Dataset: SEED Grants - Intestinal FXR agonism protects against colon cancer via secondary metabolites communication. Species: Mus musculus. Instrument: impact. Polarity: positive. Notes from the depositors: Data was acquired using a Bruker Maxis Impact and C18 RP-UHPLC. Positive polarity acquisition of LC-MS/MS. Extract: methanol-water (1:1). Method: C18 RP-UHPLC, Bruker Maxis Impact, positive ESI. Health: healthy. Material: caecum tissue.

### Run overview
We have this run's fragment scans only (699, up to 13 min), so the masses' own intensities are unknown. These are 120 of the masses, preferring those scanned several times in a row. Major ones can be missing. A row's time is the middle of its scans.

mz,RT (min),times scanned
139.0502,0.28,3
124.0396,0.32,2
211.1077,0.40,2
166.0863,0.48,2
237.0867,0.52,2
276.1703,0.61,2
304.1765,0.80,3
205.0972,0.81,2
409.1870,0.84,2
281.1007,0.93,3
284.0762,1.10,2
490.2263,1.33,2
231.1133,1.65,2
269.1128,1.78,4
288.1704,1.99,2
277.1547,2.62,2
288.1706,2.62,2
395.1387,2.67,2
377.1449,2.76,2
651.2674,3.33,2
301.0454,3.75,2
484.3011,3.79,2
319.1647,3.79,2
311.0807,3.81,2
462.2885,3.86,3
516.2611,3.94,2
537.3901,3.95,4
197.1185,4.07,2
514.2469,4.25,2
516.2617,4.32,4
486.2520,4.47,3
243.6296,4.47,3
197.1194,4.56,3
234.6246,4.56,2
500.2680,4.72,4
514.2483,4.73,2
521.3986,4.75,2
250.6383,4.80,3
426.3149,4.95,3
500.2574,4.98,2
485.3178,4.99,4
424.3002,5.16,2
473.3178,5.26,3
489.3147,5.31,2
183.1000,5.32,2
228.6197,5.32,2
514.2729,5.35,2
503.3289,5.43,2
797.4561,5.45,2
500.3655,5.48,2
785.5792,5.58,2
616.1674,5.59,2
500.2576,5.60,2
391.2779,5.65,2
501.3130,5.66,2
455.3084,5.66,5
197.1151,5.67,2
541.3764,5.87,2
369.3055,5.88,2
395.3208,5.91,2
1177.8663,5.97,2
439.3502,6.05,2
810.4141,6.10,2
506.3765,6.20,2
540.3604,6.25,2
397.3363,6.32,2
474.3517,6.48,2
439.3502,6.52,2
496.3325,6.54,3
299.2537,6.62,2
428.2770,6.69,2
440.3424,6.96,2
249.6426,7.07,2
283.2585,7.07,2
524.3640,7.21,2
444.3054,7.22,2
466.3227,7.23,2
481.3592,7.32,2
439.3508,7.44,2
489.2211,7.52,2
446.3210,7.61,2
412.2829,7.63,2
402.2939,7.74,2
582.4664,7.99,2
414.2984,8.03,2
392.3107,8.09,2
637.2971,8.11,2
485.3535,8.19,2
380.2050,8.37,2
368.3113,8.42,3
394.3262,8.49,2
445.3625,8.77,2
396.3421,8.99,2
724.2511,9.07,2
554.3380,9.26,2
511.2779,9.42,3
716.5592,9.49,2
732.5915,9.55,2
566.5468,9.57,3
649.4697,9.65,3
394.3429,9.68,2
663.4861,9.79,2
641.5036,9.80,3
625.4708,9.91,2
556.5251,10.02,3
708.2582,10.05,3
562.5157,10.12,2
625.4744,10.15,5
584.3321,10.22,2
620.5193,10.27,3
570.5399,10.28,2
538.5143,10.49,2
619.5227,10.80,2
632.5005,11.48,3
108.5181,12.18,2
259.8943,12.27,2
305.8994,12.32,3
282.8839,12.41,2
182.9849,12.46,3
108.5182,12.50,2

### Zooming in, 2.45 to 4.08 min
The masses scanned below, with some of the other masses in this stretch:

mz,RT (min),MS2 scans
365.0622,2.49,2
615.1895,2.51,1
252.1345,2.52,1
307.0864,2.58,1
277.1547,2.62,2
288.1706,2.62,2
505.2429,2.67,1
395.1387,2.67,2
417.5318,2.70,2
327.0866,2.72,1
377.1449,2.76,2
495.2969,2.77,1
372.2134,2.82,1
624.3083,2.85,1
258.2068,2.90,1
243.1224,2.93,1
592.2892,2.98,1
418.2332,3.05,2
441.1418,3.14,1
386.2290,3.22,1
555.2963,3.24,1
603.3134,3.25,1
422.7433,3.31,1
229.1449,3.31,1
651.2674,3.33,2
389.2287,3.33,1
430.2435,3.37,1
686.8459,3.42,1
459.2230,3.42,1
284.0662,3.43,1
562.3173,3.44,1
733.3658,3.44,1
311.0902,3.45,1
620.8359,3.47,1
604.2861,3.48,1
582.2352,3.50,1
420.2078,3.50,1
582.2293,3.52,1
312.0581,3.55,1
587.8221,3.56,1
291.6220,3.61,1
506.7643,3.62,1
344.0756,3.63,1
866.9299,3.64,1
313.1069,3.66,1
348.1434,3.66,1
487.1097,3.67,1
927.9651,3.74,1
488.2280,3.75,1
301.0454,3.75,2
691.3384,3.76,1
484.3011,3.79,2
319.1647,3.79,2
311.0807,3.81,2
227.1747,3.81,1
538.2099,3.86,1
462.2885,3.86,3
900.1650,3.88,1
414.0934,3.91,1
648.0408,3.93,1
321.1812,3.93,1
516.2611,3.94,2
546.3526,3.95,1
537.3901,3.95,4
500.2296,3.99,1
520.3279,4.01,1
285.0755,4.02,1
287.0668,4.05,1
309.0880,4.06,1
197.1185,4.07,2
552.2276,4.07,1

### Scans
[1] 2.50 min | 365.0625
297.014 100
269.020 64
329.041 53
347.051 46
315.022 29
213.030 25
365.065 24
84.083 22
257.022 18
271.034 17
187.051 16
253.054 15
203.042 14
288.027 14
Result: Precursor loses H2O to 347.051, 2 H2O to 329.041. No formula scored well. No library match.

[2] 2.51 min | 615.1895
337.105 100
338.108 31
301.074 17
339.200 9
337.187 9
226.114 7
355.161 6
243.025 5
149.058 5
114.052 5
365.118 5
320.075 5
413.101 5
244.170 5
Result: No formula scored well. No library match.

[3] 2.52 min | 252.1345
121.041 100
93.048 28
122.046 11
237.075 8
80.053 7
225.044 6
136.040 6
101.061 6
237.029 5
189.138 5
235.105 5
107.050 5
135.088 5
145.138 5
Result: Fragments with one fitting formula: 101.061 C5H9O2+. Formula candidates: C12H18N3O3+, score 0.74. The first would be C12H17N3O3 as [M+H]+. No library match.

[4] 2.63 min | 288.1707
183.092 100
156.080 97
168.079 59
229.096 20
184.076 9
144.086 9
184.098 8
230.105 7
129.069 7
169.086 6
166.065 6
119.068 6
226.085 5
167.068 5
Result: Tentative composition C16H22N3O2+. Estimated probability 0.62.

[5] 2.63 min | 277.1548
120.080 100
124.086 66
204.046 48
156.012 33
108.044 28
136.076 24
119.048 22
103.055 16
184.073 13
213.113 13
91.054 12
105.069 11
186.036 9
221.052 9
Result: Assigned product ions: 120.080 C8H10N+, 108.044 C6H6NO+. Likely formula C15H20N2O3 ([M+H]+, ion C15H21N2O3+).

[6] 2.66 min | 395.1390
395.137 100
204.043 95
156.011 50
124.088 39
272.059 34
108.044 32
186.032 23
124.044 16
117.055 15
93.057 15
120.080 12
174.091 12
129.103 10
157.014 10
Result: Likely formula C17H22N4O5S ([M+H]+, ion C17H23N4O5S+). Estimated probability 0.90.
Ranked candidates for C17H22N4O5S [M+H]+: Cc1cc(C)nc(NS(=O)(=O)c2ccc(NC3CC(O)C(CO)O3)cc2)n1 (in silico), p=0.17; not listed, p=0.83

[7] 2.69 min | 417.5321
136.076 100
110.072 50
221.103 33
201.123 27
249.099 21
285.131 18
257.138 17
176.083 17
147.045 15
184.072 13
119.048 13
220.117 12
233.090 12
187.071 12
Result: No formula scored well. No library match.

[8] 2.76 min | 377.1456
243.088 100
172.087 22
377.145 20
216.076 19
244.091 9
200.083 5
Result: [M+H]+ of Riboflavin (C17H20N4O6); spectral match. Cc1cc2nc3c(=O)[nH]c(=O)nc-3n(CC(O)C(O)C(O)CO)c2cc1C. Belongs to Organoheterocyclic compounds / Pteridines and derivatives.

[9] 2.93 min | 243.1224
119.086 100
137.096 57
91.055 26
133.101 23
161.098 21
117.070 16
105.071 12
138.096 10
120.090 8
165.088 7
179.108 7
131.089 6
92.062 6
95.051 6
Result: Fragments: 137.096 C9H13O+, 133.101 C10H13+, 119.086 C9H11+, 91.055 C7H7+. Likely formula C12H18O5 ([M+H]+, ion C12H19O5+). Estimated probability 0.94.

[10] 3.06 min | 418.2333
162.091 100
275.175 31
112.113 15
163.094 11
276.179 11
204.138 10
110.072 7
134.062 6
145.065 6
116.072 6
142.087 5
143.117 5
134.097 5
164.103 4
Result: Likely formula C22H31N3O5 ([M+H]+, ion C22H32N3O5+). Estimated probability 0.76.

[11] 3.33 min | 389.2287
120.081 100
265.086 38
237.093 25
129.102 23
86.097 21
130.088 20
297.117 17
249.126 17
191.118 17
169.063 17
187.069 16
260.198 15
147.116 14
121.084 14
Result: Fragments with one fitting formula: 130.088 C6H12NO2+, 120.081 C8H10N+, 86.097 C5H12N+. Often a marker: 120.081 (phenylalanine immonium), 86.097 (leucine or isoleucine immonium); isomers are possible. No formula scored well. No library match.

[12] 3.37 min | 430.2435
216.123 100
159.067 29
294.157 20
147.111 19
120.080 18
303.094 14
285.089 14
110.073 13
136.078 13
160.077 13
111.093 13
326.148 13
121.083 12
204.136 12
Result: Tentative composition C21H36NO8+. A better scan would help confirm this. Estimated probability 0.75.

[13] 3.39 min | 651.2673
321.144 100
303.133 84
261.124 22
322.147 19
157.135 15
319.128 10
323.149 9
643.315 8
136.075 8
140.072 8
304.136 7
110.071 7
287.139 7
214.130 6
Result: Tentative composition C33H39N4O10+. Estimated probability 0.64.

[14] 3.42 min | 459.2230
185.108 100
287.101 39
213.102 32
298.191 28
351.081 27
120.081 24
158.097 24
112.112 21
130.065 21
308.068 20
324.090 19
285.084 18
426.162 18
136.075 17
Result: Fragments with one fitting formula: 158.097 C11H12N+, 130.065 C9H8N+, 120.081 C8H10N+, 112.112 C7H14N+. Often a marker: 130.065 (indole methylene), 120.081 (phenylalanine immonium); isomers are possible. No formula scored well. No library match.

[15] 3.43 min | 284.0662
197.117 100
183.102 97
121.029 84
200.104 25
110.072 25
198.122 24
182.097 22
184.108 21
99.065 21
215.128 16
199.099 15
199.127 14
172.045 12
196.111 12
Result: No formula scored well. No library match.

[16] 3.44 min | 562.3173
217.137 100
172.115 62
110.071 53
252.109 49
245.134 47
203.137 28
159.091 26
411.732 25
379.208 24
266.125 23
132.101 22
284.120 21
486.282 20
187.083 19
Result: No formula scored well. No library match.

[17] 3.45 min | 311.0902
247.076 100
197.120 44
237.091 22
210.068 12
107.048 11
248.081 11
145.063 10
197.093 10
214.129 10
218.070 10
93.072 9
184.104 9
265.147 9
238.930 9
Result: Precursor loses CH2O2 + H2O to 247.076, C2H2O3 to 237.091. Ion formula C18H15O5+; adduct and structure open. A better scan would help confirm this. Estimated probability 0.96.

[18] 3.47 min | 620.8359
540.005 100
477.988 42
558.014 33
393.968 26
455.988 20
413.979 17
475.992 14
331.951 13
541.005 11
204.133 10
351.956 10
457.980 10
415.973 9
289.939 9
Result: Likely inorganic or metal-containing ion. Estimated probability 0.80.

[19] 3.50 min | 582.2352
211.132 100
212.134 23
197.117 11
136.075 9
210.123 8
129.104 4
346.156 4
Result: Tentative composition C27H37N5NaO6S+. Another ion of the same compound would help confirm this. Estimated probability 0.72.

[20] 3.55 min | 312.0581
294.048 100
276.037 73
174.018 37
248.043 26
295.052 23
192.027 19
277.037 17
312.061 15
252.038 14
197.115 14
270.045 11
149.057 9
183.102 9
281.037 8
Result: Precursor loses H2O to 294.048, 2 H2O to 276.037, C2H4O2 to 252.038, CH2O2 + H2O to 248.043. No formula scored well. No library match.

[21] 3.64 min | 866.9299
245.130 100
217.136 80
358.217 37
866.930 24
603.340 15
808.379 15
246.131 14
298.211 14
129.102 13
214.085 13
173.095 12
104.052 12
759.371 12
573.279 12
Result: No formula scored well. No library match.

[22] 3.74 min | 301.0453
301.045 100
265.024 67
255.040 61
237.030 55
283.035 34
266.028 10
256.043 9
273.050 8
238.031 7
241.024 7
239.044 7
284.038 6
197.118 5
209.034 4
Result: Ion formula C14H9N2O6+; adduct and structure open. Estimated probability 1.00.

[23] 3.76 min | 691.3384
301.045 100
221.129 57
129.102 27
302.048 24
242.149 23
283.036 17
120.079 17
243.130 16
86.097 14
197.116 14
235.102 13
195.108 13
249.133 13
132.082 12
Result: Fragments with one fitting formula: 132.082 C9H10N+, 86.097 C5H12N+. No formula scored well. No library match.

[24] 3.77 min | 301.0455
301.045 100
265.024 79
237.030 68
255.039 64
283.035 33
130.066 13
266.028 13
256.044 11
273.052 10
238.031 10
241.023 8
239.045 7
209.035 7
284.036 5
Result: Likely formula C14H8N2O6 ([M+H]+, ion C14H9N2O6+). Estimated probability 0.98.

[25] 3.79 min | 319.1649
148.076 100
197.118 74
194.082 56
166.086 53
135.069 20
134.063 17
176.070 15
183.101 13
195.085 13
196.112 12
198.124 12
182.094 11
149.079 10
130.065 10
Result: Tentative composition C17H23N2O4+. Estimated probability 0.56.

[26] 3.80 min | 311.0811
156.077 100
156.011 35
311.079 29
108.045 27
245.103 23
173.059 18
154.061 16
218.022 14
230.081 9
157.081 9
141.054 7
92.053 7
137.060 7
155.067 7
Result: [M+H]+ of C12H14N4O4S, probably Sulfadimethoxine, COc1cc(NS(=O)(=O)c2ccc(N)cc2)nc(OC)n1. Estimated probability 0.77. Class: Benzene and substituted derivatives.
Ranked candidates for C12H14N4O4S [M+H]+: Sulfadimethoxine, COc1cc(NS(=O)(=O)c2ccc(N)cc2)nc(OC)n1, p=0.77; sulphamoprine, COc1cc(OC)nc(NS(=O)(=O)c2ccc(N)cc2)n1, p=0.09; Sulfadoxine, COc1ncnc(NS(=O)(=O)c2ccc(N)cc2)c1OC, p=0.05; not listed, p=0.09

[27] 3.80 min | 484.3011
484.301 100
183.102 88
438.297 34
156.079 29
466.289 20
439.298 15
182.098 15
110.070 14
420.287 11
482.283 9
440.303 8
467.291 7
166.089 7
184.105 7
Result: Precursor loses H2O to 466.289, CH2O2 to 438.297, CH2O2 + H2O to 420.287. No formula scored well. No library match.

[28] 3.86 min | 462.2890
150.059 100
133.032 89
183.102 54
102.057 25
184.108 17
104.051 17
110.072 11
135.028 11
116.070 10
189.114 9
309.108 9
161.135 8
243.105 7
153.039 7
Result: Tentative composition C23H44NO6S+. A better scan would help confirm this. Estimated probability 0.78.

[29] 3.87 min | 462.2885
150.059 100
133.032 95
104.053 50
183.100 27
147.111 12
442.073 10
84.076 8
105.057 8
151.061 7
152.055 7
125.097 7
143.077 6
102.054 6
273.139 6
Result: Tentative composition C23H44NO6S+. Estimated probability 0.52.

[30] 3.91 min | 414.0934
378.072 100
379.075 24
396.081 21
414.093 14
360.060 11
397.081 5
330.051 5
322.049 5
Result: Precursor loses 2 H2O to 378.072. Formula candidates: C19H16N3O8+, score 0.32. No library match.

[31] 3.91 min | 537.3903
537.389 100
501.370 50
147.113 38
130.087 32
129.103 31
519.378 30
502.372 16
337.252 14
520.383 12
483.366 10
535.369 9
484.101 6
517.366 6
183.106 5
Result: Likely formula C30H52N2O6 ([M+H]+, ion C30H53N2O6+). Estimated probability 0.95. Class: Steroids and steroid derivatives.

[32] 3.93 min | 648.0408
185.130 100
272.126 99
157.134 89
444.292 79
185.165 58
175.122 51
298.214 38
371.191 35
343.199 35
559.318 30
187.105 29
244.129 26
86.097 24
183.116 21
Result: Fragments with one fitting formula: 86.097 C5H12N+. Often a marker: 86.097 (leucine or isoleucine immonium); isomers are possible. No formula scored well. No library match.

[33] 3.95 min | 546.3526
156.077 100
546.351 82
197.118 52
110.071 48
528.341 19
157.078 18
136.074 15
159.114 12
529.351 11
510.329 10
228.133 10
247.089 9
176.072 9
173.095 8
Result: Likely formula C30H47N3O6 ([M+H]+, ion C30H48N3O6+). Estimated probability 0.93.
Ranked candidates for C30H47N3O6 [M+H]+: CC(CCC(=O)O)C1CCC2C3C(O)CC4CC(NC(Cc5cnc[nH]5)C(=O)O)CCC4(C)C3CC(O)C12C, p=0.14; His-bMCA, CC(CCC(=O)NC(Cc1cnc[nH]1)C(=O)O)C1CCC2C3C(O)C(O)C4CC(O)CCC4(C)C3CCC12C (in silico), p=0.11; His-CA, CC(CCC(=O)NC(Cc1cnc[nH]1)C(=O)O)C1CCC2C3C(O)CC4CC(O)CCC4(C)C3CC(O)C12C, p=0.10; not listed, p=0.65

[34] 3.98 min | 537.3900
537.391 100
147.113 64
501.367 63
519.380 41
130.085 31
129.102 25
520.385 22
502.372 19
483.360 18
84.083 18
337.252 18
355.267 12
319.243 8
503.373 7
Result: Likely formula C30H52N2O6 ([M+H]+, ion C30H53N2O6+). Estimated probability 0.96. Class: Steroids and steroid derivatives.

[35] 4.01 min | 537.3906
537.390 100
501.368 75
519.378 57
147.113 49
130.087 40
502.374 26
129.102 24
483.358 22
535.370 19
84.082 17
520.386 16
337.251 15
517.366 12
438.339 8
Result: Fragment formulas: 519.378 C30H51N2O5+, 501.368 C30H49N2O4+, 483.358 C30H47N2O3+, 147.113 C6H15N2O2+, 130.087 C6H12NO2+, 129.102 C6H13N2O+. Likely formula C30H52N2O6 ([M+H]+, ion C30H53N2O6+). Estimated probability 0.95. Class: Steroids and steroid derivatives.

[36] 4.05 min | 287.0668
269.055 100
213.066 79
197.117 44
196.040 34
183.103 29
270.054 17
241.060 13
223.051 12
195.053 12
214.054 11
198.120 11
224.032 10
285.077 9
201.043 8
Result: Precursor loses CH2O2 + H2O to 223.051, C2H2O3 to 213.066. Likely formula C14H10N2O5 ([M+H]+, ion C14H11N2O5+). Estimated probability 0.77.
Ranked candidates for C14H10N2O5 [M+H]+: Cinnabarin, Nc1c(C(=O)O)c2nc3c(CO)cccc3oc-2cc1=O, p=0.10; not listed, p=0.90

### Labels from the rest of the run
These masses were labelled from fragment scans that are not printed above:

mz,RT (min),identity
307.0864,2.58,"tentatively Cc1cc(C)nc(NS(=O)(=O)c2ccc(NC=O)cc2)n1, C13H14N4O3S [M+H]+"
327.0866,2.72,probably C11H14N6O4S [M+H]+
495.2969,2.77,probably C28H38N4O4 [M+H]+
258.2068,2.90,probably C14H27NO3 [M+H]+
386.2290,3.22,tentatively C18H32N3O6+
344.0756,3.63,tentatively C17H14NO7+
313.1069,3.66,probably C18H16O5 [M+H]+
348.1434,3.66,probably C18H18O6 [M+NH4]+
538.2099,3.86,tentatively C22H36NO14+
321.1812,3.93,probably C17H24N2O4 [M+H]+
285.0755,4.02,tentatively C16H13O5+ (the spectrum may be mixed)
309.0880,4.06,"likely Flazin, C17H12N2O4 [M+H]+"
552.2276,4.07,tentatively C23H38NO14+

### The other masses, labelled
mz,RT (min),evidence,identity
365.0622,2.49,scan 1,unknown
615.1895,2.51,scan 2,unknown
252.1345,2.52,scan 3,unknown
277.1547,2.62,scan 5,probably C15H20N2O3 [M+H]+
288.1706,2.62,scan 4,tentatively C16H22N3O2+
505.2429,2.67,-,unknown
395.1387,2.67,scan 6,probably C17H22N4O5S [M+H]+
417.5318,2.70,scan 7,unknown
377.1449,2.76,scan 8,"putatively Riboflavin, C17H20N4O6 [M+H]+"
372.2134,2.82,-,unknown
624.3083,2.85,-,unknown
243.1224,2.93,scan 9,probably C12H18O5 [M+H]+
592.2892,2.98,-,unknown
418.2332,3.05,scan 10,probably C22H31N3O5 [M+H]+
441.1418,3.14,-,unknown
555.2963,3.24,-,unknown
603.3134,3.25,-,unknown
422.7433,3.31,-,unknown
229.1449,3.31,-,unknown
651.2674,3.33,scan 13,tentatively C33H39N4O10+
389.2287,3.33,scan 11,unknown
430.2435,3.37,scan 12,tentatively C21H36NO8+
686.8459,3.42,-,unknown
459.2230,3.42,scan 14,unknown
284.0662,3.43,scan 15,unknown
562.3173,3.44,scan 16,unknown
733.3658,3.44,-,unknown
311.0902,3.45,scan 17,probably C18H15O5+
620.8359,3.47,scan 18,probably an inorganic or metal-containing ion
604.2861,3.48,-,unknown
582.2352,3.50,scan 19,tentatively C27H37N5NaO6S+
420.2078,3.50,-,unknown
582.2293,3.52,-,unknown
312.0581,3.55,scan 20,unknown
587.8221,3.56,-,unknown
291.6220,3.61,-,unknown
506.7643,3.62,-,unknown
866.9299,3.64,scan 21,unknown
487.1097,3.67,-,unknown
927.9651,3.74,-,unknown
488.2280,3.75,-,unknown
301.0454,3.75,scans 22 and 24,probably C14H8N2O6 [M+H]+
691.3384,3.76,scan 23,unknown
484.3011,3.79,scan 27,unknown
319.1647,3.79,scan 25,tentatively C17H23N2O4+
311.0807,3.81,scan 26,"likely Sulfadimethoxine, C12H14N4O4S [M+H]+, often an added standard"
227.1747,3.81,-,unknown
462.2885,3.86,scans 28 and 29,tentatively C23H44NO6S+
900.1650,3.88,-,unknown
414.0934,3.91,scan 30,unknown
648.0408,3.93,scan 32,unknown
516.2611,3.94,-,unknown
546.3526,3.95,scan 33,probably C30H47N3O6 [M+H]+
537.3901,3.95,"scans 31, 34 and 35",probably C30H52N2O6 [M+H]+
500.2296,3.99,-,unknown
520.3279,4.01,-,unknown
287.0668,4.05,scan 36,probably C14H10N2O5 [M+H]+
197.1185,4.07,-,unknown